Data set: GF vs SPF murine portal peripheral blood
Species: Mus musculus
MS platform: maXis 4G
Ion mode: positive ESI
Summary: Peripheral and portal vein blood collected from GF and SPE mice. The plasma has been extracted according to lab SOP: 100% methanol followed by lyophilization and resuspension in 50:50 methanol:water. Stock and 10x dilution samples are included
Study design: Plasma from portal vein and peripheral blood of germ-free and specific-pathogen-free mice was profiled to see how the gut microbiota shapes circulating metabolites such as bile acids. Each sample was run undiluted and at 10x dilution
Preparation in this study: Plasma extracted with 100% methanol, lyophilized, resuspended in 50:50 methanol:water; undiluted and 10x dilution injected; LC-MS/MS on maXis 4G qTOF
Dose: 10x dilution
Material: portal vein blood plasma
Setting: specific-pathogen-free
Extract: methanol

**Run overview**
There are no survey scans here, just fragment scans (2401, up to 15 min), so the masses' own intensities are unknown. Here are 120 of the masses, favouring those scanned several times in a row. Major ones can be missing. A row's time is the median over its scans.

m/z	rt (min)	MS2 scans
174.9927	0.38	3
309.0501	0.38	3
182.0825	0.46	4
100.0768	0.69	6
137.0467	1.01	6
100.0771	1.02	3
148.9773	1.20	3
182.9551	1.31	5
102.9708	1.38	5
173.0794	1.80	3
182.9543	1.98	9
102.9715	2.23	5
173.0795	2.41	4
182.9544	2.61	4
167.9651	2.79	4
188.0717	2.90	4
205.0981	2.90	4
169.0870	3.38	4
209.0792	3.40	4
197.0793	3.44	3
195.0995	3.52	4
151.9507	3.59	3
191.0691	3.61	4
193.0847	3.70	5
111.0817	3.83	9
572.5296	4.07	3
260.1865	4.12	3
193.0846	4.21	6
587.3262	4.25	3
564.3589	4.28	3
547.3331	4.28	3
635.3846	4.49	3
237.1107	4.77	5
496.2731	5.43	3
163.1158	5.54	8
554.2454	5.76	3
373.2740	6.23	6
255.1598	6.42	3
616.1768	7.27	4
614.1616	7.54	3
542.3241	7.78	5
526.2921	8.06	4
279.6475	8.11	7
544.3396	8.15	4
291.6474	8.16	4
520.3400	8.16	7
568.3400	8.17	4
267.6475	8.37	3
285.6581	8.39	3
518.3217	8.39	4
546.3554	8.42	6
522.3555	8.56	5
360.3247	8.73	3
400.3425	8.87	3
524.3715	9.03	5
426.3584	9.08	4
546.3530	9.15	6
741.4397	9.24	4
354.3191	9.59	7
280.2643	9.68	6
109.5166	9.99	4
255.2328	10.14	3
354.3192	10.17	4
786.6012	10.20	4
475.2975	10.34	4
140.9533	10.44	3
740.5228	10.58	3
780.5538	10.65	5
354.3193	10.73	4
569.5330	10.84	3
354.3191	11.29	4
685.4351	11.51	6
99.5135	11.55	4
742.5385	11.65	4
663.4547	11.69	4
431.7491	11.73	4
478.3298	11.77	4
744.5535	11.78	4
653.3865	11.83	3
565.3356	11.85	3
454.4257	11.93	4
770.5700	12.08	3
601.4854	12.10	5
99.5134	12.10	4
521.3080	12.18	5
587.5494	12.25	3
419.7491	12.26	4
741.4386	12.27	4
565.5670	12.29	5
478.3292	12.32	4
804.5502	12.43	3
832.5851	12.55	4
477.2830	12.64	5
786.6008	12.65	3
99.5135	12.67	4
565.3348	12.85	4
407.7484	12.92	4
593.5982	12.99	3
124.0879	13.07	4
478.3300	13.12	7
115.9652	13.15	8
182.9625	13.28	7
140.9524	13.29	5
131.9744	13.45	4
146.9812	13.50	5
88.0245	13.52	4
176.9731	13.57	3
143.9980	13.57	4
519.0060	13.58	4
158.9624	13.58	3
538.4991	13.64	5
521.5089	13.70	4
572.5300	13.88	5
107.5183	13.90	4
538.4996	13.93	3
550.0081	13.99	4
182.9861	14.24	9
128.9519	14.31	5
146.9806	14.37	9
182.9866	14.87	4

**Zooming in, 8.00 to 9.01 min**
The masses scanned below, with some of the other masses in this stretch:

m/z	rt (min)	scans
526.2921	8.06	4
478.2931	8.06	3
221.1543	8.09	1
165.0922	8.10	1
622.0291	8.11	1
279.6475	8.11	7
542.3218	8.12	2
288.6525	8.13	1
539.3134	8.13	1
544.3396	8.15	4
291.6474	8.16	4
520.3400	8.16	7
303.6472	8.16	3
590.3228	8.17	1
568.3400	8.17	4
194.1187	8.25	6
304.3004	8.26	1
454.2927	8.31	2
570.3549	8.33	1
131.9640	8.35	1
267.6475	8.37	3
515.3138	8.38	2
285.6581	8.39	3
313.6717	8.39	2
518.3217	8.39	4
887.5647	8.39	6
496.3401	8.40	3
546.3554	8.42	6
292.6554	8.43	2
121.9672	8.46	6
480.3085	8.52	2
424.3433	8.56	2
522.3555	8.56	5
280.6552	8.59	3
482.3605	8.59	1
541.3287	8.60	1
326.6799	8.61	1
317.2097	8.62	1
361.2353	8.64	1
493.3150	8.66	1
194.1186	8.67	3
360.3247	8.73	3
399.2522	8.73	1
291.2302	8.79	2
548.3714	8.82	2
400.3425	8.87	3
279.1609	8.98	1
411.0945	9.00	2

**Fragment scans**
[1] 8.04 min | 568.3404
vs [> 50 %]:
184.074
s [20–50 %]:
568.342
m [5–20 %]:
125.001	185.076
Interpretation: [M+H]+ of LPC 22:6, C30H50NO7P; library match, given at the level the spectrum supports.
Peak assignments: 125.001 C2H6O4P+ | 184.074 C5H15NO4P+ | 568.342 C30H51NO7P+ (precursor)

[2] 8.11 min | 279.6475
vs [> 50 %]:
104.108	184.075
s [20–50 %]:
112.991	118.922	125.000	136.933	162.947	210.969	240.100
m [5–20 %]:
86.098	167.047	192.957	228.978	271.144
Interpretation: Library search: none. No formula scored well.

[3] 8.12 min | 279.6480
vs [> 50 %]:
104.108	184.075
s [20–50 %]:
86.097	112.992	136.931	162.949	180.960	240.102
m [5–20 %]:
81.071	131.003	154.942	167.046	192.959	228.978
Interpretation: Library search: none. No formula scored well.

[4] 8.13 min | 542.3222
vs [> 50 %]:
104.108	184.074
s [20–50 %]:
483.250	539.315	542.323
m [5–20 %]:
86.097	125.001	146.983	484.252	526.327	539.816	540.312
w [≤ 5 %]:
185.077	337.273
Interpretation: Ion formula C26H50NNaO7P+; adduct and structure open. Confidence 0.98. Class: Glycerophospholipids.
Peak assignments: 86.097 C5H12N+ | 104.108 C5H14NO+ | 146.983 C2H5NaO4P+ | 337.273 C19H38NaO3+ | 483.250 C23H41NaO7P+ (C3H9N lost) | 542.323 C26H50NNaO7P+ (precursor)

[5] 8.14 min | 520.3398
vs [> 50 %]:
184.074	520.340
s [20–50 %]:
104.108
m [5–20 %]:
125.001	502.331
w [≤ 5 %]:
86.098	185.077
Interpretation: lysophosphatidylcholine; LPC 18:2; C26H50NO7P; [M+H]+.
Peak assignments: 86.098 C5H12N+ | 104.108 C5H14NO+ | 125.001 C2H6O4P+ | 184.074 C5H15NO4P+ | 502.331 C26H49NO6P+ (H2O lost) | 520.340 C26H51NO7P+ (precursor)

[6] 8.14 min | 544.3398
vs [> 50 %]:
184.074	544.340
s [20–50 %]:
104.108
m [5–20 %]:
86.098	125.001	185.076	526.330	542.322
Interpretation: LPC 20:4, C28H50NO7P, [M+H]+; lysophosphatidylcholine by its class-specific fragments.
Peak assignments: 86.098 C5H12N+ | 104.108 C5H14NO+ | 125.001 C2H6O4P+ | 184.074 C5H15NO4P+ | 526.330 C28H49NO6P+ (H2O lost) | 544.340 C28H51NO7P+ (precursor)

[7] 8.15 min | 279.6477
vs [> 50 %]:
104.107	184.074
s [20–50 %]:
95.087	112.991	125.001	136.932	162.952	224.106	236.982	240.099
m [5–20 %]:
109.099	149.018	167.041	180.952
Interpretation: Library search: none. No formula scored well.

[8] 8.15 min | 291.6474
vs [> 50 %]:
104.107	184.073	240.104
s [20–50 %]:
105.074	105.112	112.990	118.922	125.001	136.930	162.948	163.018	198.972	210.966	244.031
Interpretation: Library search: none. No formula scored well.

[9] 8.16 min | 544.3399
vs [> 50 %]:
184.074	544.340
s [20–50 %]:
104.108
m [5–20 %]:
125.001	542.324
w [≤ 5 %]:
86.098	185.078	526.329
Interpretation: lysophosphatidylcholine; LPC 20:4; C28H50NO7P; [M+H]+.
Peak assignments: 86.098 C5H12N+ | 104.108 C5H14NO+ | 125.001 C2H6O4P+ | 184.074 C5H15NO4P+ | 544.340 C28H51NO7P+ (precursor)

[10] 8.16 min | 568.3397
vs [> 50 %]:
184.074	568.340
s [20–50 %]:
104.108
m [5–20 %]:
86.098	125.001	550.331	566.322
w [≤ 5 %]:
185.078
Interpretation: lysophosphatidylcholine; LPC 22:6; C30H50NO7P; [M+H]+.
Peak assignments: 104.108 C5H14NO+ | 125.001 C2H6O4P+ | 184.074 C5H15NO4P+ | 550.331 C30H49NO6P+ (H2O lost) | 568.340 C30H51NO7P+ (precursor)

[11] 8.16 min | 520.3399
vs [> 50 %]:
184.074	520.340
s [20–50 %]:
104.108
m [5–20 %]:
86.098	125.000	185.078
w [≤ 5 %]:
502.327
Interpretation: lysophosphatidylcholine; LPC 18:2; C26H50NO7P; [M+H]+.
Peak assignments: 86.098 C5H12N+ | 104.108 C5H14NO+ | 125.000 C2H6O4P+ | 184.074 C5H15NO4P+ | 520.340 C26H51NO7P+ (precursor)

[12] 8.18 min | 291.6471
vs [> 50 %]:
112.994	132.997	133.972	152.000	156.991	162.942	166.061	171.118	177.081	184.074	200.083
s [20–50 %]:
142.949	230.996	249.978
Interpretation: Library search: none. No formula scored well.

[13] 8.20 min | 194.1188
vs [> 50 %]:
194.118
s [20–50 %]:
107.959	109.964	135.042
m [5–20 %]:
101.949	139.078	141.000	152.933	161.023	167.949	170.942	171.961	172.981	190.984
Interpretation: Best ion formula, uncertain: C11H16NO2+. This scan alone may not settle the call. Some main peaks are unassigned, so the spectrum may be mixed.

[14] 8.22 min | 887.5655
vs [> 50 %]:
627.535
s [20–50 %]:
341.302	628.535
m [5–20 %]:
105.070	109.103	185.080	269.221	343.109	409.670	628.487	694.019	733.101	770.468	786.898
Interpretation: Tentatively the lipid PI 38:4 (C47H83O13P, [M+H]+). Confidence 0.58.
Peak assignments: 105.070 C8H9+ | 109.103 C8H13+ | 627.535 C41H71O4+

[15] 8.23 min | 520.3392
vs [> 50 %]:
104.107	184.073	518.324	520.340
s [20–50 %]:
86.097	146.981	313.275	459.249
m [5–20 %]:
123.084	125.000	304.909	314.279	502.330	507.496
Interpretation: Likely formula C26H50NO7P ([M+H]+, ion C26H51NO7P+). Confidence 0.78.
Peak assignments: 86.097 C5H12N+ | 104.107 C5H14NO+ | 125.000 C2H6O4P+ | 313.275 C19H37O3+ | 502.330 C26H49NO6P+ (H2O lost) | 520.340 C26H51NO7P+ (precursor)

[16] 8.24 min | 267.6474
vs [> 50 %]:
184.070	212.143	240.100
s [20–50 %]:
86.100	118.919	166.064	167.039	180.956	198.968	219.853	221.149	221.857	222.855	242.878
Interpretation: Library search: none. No formula scored well.

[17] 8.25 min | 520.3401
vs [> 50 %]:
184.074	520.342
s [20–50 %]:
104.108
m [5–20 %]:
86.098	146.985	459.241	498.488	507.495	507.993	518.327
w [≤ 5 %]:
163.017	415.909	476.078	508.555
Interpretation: Probably LPC 18:2, C26H50NO7P, as [M+H]+. Confidence 0.75.
Peak assignments: 104.108 C5H14NO+ | 146.985 C4H4O4P+ | 163.017 C5H8O4P+ | 184.074 C5H15NO4P+ | 520.342 C26H51NO7P+ (precursor)

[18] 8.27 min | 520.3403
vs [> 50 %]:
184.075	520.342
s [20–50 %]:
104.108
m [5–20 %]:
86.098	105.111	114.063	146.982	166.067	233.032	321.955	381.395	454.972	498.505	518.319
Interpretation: Probably LPC 18:2, C26H50NO7P, as [M+H]+. Confidence 0.75.
Peak assignments: 104.108 C5H14NO+ | 166.067 C12H8N+ | 184.075 C5H15NO4P+ | 520.342 C26H51NO7P+ (precursor)

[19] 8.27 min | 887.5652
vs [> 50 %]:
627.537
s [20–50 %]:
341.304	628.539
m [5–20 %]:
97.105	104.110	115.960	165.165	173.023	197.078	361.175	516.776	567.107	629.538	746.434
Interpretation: Probably PI 38:4, C47H83O13P, as [M+H]+. Confidence 0.75.
Peak assignments: 165.165 C12H21+ | 173.023 C3H10O6P+ | 627.537 C41H71O4+ | 629.538 C37H73O7+

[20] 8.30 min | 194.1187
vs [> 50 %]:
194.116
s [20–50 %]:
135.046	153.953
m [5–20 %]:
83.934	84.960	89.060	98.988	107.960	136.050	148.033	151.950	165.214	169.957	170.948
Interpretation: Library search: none. No formula scored well. Mass differences fit C3H9N to 135.046.

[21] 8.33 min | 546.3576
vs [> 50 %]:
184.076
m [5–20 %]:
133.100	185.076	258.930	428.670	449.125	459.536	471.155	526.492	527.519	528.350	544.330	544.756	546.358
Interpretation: Tentatively the lipid LPC 20:3 (C28H52NO7P, [M+H]+). This scan alone may not settle the call. Confidence 0.52.
Peak assignments: 184.076 C12H10NO+ | 528.350 C28H51NO6P+ (H2O lost) | 546.358 C28H53NO7P+ (precursor)

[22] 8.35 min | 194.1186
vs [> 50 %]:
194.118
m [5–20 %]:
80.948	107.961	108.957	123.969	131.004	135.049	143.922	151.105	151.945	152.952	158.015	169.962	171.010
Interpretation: Best ion formula, uncertain: C11H16NO2+. This scan alone may not settle the call. Some main peaks are unassigned, so the spectrum may be mixed.

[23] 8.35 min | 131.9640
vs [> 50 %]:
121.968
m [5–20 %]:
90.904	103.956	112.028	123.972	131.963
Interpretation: Likely inorganic or metal-containing ion. Confidence 0.80.

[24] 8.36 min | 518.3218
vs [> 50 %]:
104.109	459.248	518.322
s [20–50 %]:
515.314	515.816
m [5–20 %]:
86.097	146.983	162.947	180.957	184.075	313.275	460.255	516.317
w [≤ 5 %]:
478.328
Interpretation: Ion formula C24H50NNaO7P+; adduct and structure open. This scan alone may not settle the call.

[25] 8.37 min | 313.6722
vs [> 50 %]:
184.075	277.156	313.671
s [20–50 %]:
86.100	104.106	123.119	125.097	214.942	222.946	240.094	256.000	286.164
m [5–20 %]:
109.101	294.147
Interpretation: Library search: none. No formula scored well.

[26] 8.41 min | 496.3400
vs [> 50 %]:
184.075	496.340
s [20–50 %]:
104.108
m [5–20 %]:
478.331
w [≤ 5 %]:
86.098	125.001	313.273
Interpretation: Fragments are those of a lysophosphatidylcholine. Mass fits LPC 16:0, C24H50NO7P, as [M+H]+.
Peak assignments: 86.098 C5H12N+ | 104.108 C5H14NO+ | 125.001 C2H6O4P+ | 184.075 C5H15NO4P+ | 478.331 C24H49NO6P+ (H2O lost) | 496.340 C24H51NO7P+ (precursor)

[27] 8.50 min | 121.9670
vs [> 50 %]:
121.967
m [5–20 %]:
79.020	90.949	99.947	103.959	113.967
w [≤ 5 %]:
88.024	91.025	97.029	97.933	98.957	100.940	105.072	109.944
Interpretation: Likely inorganic or metal-containing ion. Confidence 0.65.

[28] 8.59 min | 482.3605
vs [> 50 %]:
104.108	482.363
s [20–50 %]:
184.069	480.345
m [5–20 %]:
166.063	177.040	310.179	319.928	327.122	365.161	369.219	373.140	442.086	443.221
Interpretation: Ion formula C24H53NO6P+; adduct and structure open. This scan alone may not settle the call.

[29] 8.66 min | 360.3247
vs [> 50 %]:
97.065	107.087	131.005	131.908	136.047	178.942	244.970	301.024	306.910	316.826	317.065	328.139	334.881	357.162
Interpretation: Ion formula C22H43NNaO+; adduct and structure open. This ion alone may not settle the call. Some main peaks are unassigned, so the spectrum may be mixed.

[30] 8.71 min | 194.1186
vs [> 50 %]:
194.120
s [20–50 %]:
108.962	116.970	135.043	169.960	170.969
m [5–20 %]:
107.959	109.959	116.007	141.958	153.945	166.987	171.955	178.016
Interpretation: Best ion formula, uncertain: C11H16NO2+. This scan alone may not settle the call. Some main peaks are unassigned, so the spectrum may be mixed.

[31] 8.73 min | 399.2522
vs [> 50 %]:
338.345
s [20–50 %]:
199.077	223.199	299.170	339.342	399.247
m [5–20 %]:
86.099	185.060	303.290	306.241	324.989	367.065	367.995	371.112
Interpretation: Best ion formula, uncertain: C18H40O7P+. This scan alone may not settle the call. Some main peaks are unassigned, so the spectrum may be mixed.

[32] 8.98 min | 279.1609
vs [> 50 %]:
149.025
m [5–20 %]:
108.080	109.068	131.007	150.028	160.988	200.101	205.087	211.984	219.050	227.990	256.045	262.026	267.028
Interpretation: Ion formula C16H23O4+; adduct and structure open. This scan alone may not settle the call. Some main peaks are unassigned, so the spectrum may be mixed.

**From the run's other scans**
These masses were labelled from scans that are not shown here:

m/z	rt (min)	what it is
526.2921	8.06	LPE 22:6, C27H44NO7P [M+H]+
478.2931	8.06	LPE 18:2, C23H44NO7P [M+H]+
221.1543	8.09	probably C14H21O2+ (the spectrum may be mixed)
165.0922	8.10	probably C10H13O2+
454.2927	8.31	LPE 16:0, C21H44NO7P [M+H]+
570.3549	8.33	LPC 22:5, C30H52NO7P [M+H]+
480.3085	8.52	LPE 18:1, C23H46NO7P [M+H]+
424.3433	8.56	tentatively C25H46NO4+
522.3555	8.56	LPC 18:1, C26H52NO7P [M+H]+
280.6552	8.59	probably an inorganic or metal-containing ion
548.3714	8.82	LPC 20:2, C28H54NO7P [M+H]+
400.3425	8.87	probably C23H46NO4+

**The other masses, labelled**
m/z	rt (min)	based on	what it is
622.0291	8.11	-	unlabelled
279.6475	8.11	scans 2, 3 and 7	unlabelled
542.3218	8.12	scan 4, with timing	probably [M+Na]+ of the molecule that gives 520.3400 (LPC 18:2)
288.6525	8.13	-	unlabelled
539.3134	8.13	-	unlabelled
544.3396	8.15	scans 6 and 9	LPC 20:4, C28H50NO7P [M+H]+
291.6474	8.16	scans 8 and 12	unlabelled
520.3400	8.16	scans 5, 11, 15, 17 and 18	LPC 18:2, C26H50NO7P [M+H]+
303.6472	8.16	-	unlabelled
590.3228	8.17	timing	probably [M+Na]+ of the molecule that gives 568.3400 (putatively LPC 22:6)
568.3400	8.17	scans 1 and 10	putatively LPC 22:6, C30H50NO7P [M+H]+
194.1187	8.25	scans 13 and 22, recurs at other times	tentatively C11H16NO2+ (the spectrum may be mixed) (perhaps background, or a peak's tail)
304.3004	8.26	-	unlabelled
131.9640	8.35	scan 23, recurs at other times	probably an inorganic or metal-containing ion (perhaps background, or a peak's tail)
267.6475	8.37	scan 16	unlabelled
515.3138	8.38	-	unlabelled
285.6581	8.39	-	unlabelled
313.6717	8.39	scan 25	unlabelled
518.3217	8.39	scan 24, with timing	probably [M+Na]+ of the molecule that gives 496.3401 (LPC 16:0)
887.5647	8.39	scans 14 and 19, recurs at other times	likely PI 38:4, C47H83O13P [M+H]+ (perhaps background, or a peak's tail)
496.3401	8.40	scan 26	LPC 16:0, C24H50NO7P [M+H]+
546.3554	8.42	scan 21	tentatively LPC 20:3, C28H52NO7P [M+H]+
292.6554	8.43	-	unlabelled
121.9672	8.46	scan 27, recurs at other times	probably an inorganic or metal-containing ion (perhaps background, or a peak's tail)
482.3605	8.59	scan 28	probably C24H53NO6P+
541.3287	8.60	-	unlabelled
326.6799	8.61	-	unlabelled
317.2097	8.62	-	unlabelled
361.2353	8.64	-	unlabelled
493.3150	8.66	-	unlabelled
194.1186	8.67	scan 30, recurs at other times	tentatively C11H16NO2+ (the spectrum may be mixed) (perhaps background, or a peak's tail)
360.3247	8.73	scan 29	probably C22H43NNaO+ (the spectrum may be mixed)
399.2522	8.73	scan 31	tentatively C18H40O7P+ (the spectrum may be mixed)
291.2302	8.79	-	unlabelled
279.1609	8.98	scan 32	probably C16H23O4+ (the spectrum may be mixed)
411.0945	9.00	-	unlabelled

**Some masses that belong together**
- At 8.16 min, 2 masses probably come from one molecule, LPC 18:2 (C26H50NO7P): 520.3400 [M+H]+ and 542.3218 [M+Na]+.
- At 8.17 min, 2 masses probably come from one molecule, putatively LPC 22:6 (C30H50NO7P): 568.3400 [M+H]+ and 590.3228 [M+Na]+.
- At 8.40 min, 2 masses probably come from one molecule, LPC 16:0 (C24H50NO7P): 496.3401 [M+H]+ and 518.3217 [M+Na]+.